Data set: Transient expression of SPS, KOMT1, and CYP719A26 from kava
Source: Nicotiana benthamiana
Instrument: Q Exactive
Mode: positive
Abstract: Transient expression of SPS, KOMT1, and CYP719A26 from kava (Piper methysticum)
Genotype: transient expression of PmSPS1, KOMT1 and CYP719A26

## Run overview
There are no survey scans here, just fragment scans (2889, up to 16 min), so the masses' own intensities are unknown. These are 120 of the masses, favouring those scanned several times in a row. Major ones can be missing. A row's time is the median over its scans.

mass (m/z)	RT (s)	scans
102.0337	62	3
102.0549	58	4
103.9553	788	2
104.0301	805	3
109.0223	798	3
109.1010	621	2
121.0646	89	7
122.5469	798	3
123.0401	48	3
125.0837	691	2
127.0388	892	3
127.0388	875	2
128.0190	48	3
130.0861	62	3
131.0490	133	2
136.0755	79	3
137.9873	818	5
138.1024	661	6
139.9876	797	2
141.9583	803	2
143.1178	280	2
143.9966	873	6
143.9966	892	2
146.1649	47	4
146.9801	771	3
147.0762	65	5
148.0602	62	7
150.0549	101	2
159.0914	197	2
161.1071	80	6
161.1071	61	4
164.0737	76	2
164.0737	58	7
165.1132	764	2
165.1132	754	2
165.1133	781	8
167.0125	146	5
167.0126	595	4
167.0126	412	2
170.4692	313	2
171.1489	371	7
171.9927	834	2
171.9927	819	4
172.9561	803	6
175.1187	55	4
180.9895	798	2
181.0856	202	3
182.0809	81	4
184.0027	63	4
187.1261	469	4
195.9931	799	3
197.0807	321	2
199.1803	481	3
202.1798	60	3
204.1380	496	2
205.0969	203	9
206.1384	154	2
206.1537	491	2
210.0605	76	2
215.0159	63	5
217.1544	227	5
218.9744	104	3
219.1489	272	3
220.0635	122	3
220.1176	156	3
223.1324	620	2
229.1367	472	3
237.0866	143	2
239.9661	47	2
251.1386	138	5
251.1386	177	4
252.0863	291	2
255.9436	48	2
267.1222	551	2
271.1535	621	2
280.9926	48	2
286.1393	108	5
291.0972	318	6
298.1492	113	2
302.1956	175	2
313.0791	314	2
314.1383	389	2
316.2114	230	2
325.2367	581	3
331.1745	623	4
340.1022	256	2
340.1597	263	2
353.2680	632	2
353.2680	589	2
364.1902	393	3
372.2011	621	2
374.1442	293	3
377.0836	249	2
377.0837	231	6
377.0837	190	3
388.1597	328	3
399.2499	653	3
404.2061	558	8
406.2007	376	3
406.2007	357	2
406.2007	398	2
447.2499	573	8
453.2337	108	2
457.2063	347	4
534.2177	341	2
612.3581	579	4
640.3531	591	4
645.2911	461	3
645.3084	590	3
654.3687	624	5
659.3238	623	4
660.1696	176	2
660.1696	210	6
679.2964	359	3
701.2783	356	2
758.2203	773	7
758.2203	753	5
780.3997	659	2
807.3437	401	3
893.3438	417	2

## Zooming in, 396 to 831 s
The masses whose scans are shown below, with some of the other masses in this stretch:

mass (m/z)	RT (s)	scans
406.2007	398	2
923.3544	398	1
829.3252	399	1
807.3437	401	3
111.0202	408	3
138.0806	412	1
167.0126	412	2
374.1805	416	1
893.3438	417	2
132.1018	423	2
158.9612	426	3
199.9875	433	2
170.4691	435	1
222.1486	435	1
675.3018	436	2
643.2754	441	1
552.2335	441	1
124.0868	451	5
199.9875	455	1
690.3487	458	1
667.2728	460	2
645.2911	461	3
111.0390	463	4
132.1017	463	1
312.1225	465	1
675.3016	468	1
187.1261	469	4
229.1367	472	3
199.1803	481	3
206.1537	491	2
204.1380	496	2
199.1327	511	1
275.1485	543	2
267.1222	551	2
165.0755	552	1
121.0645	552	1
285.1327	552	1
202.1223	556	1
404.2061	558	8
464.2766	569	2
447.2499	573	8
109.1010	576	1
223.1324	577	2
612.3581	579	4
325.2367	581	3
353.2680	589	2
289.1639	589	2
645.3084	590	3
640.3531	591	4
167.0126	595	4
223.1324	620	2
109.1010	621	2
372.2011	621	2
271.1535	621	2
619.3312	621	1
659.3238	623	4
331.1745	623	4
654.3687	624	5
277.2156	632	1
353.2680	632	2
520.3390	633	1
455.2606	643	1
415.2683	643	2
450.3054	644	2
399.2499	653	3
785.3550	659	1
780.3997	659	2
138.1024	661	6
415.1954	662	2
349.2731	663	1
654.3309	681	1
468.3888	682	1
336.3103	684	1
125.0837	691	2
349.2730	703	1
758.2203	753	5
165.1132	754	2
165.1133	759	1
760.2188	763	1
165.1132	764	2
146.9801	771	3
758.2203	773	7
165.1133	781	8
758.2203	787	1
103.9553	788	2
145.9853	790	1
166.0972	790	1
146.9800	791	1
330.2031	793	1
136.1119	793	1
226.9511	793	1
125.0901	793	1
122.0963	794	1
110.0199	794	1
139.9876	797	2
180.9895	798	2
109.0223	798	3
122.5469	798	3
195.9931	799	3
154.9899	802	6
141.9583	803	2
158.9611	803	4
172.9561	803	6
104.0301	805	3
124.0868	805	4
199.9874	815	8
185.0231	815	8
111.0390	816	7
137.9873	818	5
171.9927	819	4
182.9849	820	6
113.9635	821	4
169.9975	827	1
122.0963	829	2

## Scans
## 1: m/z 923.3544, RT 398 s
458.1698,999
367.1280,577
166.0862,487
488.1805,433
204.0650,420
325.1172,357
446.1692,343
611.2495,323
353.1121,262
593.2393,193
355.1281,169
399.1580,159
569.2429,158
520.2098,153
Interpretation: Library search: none. No formula scored well. By mass alone: 166.0862 C9H12NO2+.

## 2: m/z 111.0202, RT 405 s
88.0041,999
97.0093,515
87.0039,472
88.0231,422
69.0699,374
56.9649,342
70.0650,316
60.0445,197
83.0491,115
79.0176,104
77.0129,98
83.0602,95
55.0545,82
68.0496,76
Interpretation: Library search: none. No formula scored well.

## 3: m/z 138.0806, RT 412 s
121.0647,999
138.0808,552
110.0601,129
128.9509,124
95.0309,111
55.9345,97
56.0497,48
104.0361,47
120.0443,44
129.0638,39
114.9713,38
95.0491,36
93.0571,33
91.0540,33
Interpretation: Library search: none. No formula scored well. By mass alone: 110.0601 C6H8NO+.

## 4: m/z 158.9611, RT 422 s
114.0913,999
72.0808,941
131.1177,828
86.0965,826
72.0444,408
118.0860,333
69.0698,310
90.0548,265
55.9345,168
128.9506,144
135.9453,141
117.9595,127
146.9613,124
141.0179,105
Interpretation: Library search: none. No formula scored well. Losses from the precursor: CH2O to 128.9506.

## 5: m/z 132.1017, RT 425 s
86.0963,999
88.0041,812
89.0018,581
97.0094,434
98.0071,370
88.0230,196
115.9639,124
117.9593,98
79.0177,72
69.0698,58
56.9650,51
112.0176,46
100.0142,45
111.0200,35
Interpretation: C6H14NO2+; most likely C6H13NO2 as [M+H]+. No structure assigned. Much of the strong signal is not assigned to this ion.

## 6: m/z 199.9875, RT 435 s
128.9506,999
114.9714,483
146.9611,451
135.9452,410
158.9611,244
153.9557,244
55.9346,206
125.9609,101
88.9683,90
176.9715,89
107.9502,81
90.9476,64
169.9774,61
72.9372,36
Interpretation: Likely inorganic or metal-containing ion. Estimated probability 0.80.

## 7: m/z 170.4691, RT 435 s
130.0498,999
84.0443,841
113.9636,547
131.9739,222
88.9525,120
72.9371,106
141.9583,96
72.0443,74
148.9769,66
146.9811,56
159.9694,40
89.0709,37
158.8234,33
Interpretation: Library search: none. No formula scored well.

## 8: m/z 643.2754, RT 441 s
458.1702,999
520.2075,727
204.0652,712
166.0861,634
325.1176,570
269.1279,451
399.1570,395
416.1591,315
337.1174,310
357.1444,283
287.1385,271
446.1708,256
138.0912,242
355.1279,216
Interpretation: Likely Ep-PxB-6, C=CC1=C(C)C(=Cc2[nH]c(C3c4[nH]c(Cc5[nH]c(C=O)c(C)c5CCO)c(C)c4C(=O)C3C(=O)OC)c(CCC(=O)O)c2C)NC1=O or a close isomer (C35H38N4O8, [M+H]+). Estimated probability 0.88.
Candidates for C35H38N4O8 [M+H]+, with the chance of each: Ep-PxB-6, C=CC1=C(C)C(=Cc2[nH]c(C3c4[nH]c(Cc5[nH]c(C=O)c(C)c5CCO)c(C)c4C(=O)C3C(=O)OC)c(CCC(=O)O)c2C)NC1=O, p=39% | not listed, p=61%
Fragment ions: 138.0912 = C8H12NO+ | 166.0861 = C9H12NO2+ | 204.0652 = C11H10NO3+ | 269.1279 = C16H17N2O2+ | 287.1385 = C16H19N2O3+ | 325.1176 = C18H17N2O4+ | 337.1174 = C19H17N2O4+ | 355.1279 = C19H19N2O5+ | 357.1444 = C19H21N2O5+ | 399.1570 = C24H21N3O3+• | 416.1591 = C24H22N3O4+ | 446.1708 = C25H24N3O5+ | 458.1702 = C26H24N3O5+ | 520.2075 = C28H30N3O7+

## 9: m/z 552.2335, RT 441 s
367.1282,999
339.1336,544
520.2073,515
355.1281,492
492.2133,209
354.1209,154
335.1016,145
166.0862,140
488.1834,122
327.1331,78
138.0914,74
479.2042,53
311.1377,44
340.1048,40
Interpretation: C29H34N3O8+; most likely C29H33N3O8 as [M+H]+. No structure assigned. Estimated probability 0.89.
Fragment ions: 138.0914 = C8H12NO+ | 166.0862 = C9H12NO2+ | 311.1377 = C18H19N2O3+ | 327.1331 = C18H19N2O4+ | 335.1016 = C19H15N2O4+ | 339.1336 = C19H19N2O4+ | 354.1209 = C19H18N2O5+• | 355.1281 = C19H19N2O5+ | 367.1282 = C20H19N2O5+ | 520.2073 = C28H30N3O7+ loss of CH4O

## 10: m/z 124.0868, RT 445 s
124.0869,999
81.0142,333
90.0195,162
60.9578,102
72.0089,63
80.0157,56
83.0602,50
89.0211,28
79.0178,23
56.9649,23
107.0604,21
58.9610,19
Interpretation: Ion formula probably C6H10N3+.

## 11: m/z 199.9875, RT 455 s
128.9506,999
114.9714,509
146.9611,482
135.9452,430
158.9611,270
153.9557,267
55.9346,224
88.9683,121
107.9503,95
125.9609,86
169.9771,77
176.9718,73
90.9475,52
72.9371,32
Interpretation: Likely inorganic or metal-containing ion. Estimated probability 0.80.

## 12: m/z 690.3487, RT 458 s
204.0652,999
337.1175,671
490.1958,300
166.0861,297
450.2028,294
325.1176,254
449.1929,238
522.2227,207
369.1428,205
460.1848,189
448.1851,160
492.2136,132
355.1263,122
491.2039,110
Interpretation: Ion formula probably C37H48N5O8+. Estimated probability 0.58.
Fragment ions: 166.0861 = C9H12NO2+ | 204.0652 = C11H10NO3+ | 325.1176 = C18H17N2O4+ | 337.1175 = C19H17N2O4+ | 369.1428 = C18H19N5O4+• | 448.1851 = C25H26N3O5+ | 449.1929 = C25H27N3O5+• | 460.1848 = C26H26N3O5+ | 490.1958 = C27H28N3O6+ | 491.2039 = C27H29N3O6+• | 522.2227 = C28H32N3O7+

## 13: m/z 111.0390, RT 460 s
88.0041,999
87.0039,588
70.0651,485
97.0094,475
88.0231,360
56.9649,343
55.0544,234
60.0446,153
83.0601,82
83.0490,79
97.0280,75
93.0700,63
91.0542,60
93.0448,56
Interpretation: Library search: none. No formula scored well. By mass alone: 60.0446 C2H6NO+.

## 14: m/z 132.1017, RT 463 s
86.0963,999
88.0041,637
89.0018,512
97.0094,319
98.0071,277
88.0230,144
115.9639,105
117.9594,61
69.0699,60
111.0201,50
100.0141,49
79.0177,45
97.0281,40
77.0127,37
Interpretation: C6H14NO2+; most likely C6H13NO2 as [M+H]+. No structure assigned. Much of the strong signal is not assigned to this ion.

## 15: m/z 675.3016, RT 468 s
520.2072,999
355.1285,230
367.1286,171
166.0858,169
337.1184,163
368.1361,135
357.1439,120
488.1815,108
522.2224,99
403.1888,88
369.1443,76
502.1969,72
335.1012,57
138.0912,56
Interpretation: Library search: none. Ranked ion formulas (unconfirmed): C37H47N4O4S2+, score 0.24. By mass alone: 138.0912 C8H12NO+.

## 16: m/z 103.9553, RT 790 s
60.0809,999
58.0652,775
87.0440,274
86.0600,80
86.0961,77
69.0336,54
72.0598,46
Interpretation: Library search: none. No formula scored well.

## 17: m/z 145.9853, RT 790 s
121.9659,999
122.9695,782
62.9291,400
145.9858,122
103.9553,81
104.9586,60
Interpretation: Likely inorganic or metal-containing ion. Estimated probability 0.80.

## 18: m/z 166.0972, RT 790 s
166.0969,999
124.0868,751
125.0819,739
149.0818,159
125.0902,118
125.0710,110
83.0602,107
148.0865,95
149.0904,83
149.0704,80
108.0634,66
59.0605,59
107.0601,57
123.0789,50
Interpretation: C8H12N3O+; most likely C8H11N3O as [M+H]+. No structure assigned. Estimated probability 0.87.
Candidates for C8H11N3O [M+H]+, with the chance of each: N-(2,5-dimethylpyrimidin-4-yl)acetamide, CC(=O)Nc1nc(C)ncc1C (in silico), p=9% | CC(=O)Nc1cnc(C)nc1C (in silico), p=4% | CC(=O)Nc1nc(C)cnc1C (in silico), p=4% | not listed, p=83%
Fragment ions: 59.0605 = C2H7N2+ | 83.0602 = C4H7N2+ loss of C4H5NO | 107.0601 = C6H7N2+ loss of C2H5NO | 124.0868 = C6H10N3+ loss of C2H2O | 125.0710 = C6H9N2O+ loss of C2H3N | 148.0865 = C8H10N3+ loss of H2O | 149.0704 = C8H9N2O+ loss of NH3 | 166.0969 = precursor

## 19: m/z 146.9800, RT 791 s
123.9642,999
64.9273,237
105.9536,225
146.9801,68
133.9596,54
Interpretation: Likely magnesium adduct ion: MgC2H4N2O2Cl+. Estimated probability 0.69.

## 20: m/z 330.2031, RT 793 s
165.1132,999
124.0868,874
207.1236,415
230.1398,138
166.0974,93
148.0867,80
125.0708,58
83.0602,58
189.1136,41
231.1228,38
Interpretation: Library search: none. Ranked ion formulas (unconfirmed): C16H24N7O+, score 0.64. Top candidate: [M+H]+ of C16H23N7O. If C16H24N7O+: fragments: 230.1398 C12H16N5+, 207.1236 C10H15N4O+, 189.1136 C10H13N4+, 166.0974 C8H12N3O+, 165.1132 C8H13N4+, 148.0867 C8H10N3+, 125.0708 C6H9N2O+, 124.0868 C6H10N3+, 83.0602 C4H7N2+.

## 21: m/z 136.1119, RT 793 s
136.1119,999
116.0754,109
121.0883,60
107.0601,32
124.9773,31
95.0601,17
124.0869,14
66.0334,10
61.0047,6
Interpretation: Ion formula probably C9H14N+.

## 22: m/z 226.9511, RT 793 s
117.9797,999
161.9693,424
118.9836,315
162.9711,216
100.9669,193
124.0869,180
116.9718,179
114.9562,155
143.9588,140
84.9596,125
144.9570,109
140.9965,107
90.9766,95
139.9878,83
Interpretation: Likely salt cluster ion. Estimated probability 0.80.

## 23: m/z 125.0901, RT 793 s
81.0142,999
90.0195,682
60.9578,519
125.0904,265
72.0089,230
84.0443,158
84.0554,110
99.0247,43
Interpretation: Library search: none. No formula scored well.

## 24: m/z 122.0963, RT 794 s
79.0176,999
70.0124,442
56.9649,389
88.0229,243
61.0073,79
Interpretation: Ion formula probably C8H12N+. This spectrum alone may not be enough to confirm it. Much of the strong signal is not assigned to this ion.

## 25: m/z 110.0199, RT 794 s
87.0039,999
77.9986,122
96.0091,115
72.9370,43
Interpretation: Likely inorganic or metal-containing ion. A better scan would help confirm this. Estimated probability 0.90.

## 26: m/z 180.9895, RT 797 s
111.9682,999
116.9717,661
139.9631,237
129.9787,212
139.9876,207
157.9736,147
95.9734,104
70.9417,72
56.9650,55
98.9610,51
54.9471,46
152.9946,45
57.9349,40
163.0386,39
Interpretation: Likely inorganic or metal-containing ion. Estimated probability 0.80.

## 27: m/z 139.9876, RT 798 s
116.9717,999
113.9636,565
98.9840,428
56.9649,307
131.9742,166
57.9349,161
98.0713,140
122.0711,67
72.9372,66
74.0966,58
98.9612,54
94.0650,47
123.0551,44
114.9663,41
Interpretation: Likely inorganic or metal-containing ion. Estimated probability 0.80.

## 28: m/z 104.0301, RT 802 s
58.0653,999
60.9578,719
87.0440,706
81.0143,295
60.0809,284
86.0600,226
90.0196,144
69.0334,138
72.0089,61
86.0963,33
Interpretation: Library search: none. No formula scored well.

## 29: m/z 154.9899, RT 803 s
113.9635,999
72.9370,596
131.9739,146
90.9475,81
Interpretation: Likely inorganic or metal-containing ion. Estimated probability 0.80.

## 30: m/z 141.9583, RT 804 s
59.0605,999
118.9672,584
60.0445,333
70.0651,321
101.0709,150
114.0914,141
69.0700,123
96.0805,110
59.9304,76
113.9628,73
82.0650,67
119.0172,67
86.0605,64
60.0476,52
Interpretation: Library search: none. No formula scored well.

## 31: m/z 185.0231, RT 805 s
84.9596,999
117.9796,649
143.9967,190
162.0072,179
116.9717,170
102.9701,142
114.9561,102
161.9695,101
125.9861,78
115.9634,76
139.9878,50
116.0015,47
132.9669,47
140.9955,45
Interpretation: Likely inorganic or metal-containing ion. Estimated probability 0.80.

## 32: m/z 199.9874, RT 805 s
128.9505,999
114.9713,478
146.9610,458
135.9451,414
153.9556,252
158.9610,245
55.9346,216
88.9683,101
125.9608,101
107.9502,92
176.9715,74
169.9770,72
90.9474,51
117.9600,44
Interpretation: Likely inorganic or metal-containing ion. Estimated probability 0.80.

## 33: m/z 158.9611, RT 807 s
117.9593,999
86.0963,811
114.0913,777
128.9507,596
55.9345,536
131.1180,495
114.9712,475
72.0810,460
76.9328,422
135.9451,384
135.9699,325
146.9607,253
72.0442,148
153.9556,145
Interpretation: Likely inorganic or metal-containing ion. Estimated probability 0.80.

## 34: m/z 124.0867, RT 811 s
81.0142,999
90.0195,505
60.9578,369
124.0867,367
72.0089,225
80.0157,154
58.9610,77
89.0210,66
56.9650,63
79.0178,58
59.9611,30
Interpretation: Ion formula probably C6H10N3+. Much of the strong signal is not assigned to this ion.

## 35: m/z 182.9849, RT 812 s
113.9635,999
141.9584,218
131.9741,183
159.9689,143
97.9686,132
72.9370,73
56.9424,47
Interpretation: Likely inorganic or metal-containing ion. Estimated probability 0.80.

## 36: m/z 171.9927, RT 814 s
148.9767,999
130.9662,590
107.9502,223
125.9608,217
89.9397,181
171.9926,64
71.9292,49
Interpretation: Likely inorganic or metal-containing ion. Estimated probability 0.80.

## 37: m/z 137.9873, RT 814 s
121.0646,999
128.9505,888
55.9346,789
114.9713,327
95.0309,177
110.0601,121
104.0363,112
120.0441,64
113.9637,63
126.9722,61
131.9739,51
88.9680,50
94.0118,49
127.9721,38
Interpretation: Likely inorganic or metal-containing ion. Estimated probability 0.80.

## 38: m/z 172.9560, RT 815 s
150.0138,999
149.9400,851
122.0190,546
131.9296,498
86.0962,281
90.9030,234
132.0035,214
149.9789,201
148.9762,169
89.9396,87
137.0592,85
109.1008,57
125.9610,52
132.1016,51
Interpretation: Likely inorganic or metal-containing ion. Estimated probability 0.80.

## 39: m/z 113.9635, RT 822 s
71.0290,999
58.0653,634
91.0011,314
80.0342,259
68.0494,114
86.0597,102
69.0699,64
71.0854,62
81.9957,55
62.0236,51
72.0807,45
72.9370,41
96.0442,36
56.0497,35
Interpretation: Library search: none. No formula scored well.

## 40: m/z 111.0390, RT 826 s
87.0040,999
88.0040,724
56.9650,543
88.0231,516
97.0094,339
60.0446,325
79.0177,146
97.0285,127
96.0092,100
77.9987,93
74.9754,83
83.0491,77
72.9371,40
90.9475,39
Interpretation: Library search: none. No formula scored well. By mass alone: 60.0446 C2H6NO+.

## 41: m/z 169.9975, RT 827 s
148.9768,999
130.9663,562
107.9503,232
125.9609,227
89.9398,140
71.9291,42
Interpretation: Likely inorganic or metal-containing ion. Estimated probability 0.80.

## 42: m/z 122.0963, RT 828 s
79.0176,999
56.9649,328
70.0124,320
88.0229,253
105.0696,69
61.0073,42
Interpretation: Ion formula probably C8H12N+. This spectrum alone may not be enough to confirm it. Much of the strong signal is not assigned to this ion.

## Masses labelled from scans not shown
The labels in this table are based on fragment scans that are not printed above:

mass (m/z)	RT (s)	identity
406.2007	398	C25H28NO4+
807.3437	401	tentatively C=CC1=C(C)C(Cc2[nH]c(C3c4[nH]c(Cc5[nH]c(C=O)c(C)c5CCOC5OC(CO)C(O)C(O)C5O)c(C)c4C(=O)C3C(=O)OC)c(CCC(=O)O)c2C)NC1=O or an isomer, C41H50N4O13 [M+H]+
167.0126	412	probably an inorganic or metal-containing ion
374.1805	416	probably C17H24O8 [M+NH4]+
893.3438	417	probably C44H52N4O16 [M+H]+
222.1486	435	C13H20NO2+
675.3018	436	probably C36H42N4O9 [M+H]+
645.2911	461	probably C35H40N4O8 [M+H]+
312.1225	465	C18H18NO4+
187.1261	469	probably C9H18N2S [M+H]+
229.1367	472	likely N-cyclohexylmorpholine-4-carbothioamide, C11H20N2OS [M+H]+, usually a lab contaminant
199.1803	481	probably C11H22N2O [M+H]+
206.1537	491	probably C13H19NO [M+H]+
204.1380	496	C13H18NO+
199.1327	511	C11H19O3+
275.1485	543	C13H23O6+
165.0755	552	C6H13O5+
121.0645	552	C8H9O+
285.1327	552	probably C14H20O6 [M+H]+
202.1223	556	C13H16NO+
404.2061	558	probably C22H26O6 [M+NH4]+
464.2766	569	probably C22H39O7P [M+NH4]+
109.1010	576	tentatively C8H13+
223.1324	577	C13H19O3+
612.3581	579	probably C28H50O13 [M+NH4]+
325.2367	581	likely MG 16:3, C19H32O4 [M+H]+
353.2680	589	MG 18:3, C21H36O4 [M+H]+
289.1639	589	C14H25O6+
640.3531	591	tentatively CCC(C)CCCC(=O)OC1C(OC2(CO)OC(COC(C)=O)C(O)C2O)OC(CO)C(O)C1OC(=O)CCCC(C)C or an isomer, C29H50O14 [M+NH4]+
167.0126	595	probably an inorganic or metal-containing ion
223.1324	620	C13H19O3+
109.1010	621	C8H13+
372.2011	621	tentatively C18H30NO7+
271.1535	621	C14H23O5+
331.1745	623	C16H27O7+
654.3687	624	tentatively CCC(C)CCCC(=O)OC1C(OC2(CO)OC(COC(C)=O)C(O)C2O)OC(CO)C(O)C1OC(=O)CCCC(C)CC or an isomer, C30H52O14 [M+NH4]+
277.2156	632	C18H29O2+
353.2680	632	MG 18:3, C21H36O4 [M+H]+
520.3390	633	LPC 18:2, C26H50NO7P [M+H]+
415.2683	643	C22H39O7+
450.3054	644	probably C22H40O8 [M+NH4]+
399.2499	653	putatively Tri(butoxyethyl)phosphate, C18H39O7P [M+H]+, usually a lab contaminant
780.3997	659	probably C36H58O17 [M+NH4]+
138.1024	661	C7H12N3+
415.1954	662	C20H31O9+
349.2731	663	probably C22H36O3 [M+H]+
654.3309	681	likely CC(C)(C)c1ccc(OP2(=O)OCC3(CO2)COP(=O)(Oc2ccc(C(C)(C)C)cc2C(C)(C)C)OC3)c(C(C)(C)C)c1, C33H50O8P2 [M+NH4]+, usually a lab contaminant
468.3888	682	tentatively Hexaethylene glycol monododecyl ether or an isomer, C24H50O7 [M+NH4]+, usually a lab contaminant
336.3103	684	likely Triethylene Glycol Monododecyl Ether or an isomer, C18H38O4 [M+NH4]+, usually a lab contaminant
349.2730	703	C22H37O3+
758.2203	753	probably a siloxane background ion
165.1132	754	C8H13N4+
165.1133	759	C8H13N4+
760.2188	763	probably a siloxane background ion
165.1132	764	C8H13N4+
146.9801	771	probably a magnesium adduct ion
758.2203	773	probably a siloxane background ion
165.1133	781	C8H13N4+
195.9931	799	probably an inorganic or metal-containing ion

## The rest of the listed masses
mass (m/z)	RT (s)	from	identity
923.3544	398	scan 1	not assigned
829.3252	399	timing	probably [M+Na]+ of the molecule that gives 807.3437 (C41H50N4O13)
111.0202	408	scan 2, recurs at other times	not assigned (perhaps background, or a peak's tail)
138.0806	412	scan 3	not assigned
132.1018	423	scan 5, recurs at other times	probably C6H13NO2 [M+H]+ (the spectrum may be mixed) (perhaps background, or a peak's tail)
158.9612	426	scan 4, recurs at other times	not assigned (perhaps background, or a peak's tail)
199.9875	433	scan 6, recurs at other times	probably an inorganic or metal-containing ion (perhaps background, or a peak's tail)
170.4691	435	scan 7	not assigned
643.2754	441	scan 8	likely Ep-PxB-6 or an isomer, C35H38N4O8 [M+H]+
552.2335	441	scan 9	probably C29H33N3O8 [M+H]+
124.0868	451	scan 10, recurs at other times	tentatively C6H10N3+ (perhaps background, or a peak's tail)
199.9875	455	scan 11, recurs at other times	probably an inorganic or metal-containing ion (perhaps background, or a peak's tail)
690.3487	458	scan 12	tentatively C37H48N5O8+
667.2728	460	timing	probably [M+Na]+ of the molecule that gives 645.2911 (C35H40N4O8)
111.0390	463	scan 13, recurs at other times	not assigned (perhaps background, or a peak's tail)
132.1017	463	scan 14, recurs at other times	probably C6H13NO2 [M+H]+ (the spectrum may be mixed) (perhaps background, or a peak's tail)
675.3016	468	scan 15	not assigned
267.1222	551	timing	probably [M+H-H2O]+ of the molecule that gives 285.1327 (C14H20O6)
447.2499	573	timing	probably [M+H]+ of the molecule that gives 464.2766 (C22H39O7P)
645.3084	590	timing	probably [M+Na]+ of the molecule that gives 640.3531 (C29H50O14)
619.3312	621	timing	probably [M+H-H2O]+ of the molecule that gives 654.3687 (C30H52O14)
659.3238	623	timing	probably [M+Na]+ of the molecule that gives 654.3687 (C30H52O14)
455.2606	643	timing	probably [M+Na]+ of the molecule that gives 450.3054 (C22H40O8)
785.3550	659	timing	probably [M+Na]+ of the molecule that gives 780.3997 (C36H58O17)
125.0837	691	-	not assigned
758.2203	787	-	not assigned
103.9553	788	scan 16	not assigned
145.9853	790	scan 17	probably an inorganic or metal-containing ion
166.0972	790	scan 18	probably C8H11N3O [M+H]+
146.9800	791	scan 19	probably a magnesium adduct ion
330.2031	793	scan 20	not assigned
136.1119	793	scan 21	tentatively C9H14N+
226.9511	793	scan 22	probably a salt cluster ion
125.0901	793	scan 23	not assigned
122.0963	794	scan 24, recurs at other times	tentatively C8H12N+ (the spectrum may be mixed) (perhaps background, or a peak's tail)
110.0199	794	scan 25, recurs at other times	probably an inorganic or metal-containing ion (perhaps background, or a peak's tail)
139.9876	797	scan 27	probably an inorganic or metal-containing ion
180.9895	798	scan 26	probably an inorganic or metal-containing ion
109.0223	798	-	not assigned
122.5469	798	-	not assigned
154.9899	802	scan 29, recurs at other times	probably an inorganic or metal-containing ion (perhaps background, or a peak's tail)
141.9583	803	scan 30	not assigned
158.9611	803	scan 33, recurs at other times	probably an inorganic or metal-containing ion (perhaps background, or a peak's tail)
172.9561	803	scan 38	probably an inorganic or metal-containing ion
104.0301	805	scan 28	not assigned
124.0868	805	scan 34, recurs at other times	tentatively C6H10N3+ (the spectrum may be mixed) (perhaps background, or a peak's tail)
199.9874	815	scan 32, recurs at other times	probably an inorganic or metal-containing ion (perhaps background, or a peak's tail)
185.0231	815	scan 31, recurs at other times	probably an inorganic or metal-containing ion (perhaps background, or a peak's tail)
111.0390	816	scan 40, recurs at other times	not assigned (perhaps background, or a peak's tail)
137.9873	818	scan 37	probably an inorganic or metal-containing ion
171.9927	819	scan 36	probably an inorganic or metal-containing ion
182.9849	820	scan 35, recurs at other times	probably an inorganic or metal-containing ion (perhaps background, or a peak's tail)
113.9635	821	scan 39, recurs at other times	not assigned (perhaps background, or a peak's tail)
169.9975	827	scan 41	probably an inorganic or metal-containing ion
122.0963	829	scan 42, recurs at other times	tentatively C8H12N+ (the spectrum may be mixed) (perhaps background, or a peak's tail)

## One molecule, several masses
- At 401 s, 2 masses probably come from one molecule, tentatively C=CC1=C(C)C(Cc2[nH]c(C3c4[nH]c(Cc5[nH]c(C=O)c(C)c5CCOC5OC(CO)C(O)C(O)C5O)c(C)c4C(=O)C3C(=O)OC)c(CCC(=O)O)c2C)NC1=O or an isomer (C41H50N4O13): 807.3437 [M+H]+ and 829.3252 [M+Na]+.
- At 461 s, 2 masses probably come from one molecule, C35H40N4O8: 645.2911 [M+H]+ and 667.2728 [M+Na]+.
- At 552 s, 2 masses probably come from one molecule, C14H20O6: 285.1327 [M+H]+ and 267.1222 [M+H-H2O]+.
- At 569 s, 2 masses probably come from one molecule, C22H39O7P: 464.2766 [M+NH4]+ and 447.2499 [M+H]+.
- At 591 s, 2 masses probably come from one molecule, tentatively CCC(C)CCCC(=O)OC1C(OC2(CO)OC(COC(C)=O)C(O)C2O)OC(CO)C(O)C1OC(=O)CCCC(C)C or an isomer (C29H50O14): 640.3531 [M+NH4]+ and 645.3084 [M+Na]+.
- At 624 s, 3 masses probably come from one molecule, tentatively CCC(C)CCCC(=O)OC1C(OC2(CO)OC(COC(C)=O)C(O)C2O)OC(CO)C(O)C1OC(=O)CCCC(C)CC or an isomer (C30H52O14): 654.3687 [M+NH4]+, 659.3238 [M+Na]+ and 619.3312 [M+H-H2O]+.
- At 644 s, 2 masses probably come from one molecule, C22H40O8: 450.3054 [M+NH4]+ and 455.2606 [M+Na]+.
- At 659 s, 2 masses probably come from one molecule, C36H58O17: 780.3997 [M+NH4]+ and 785.3550 [M+Na]+.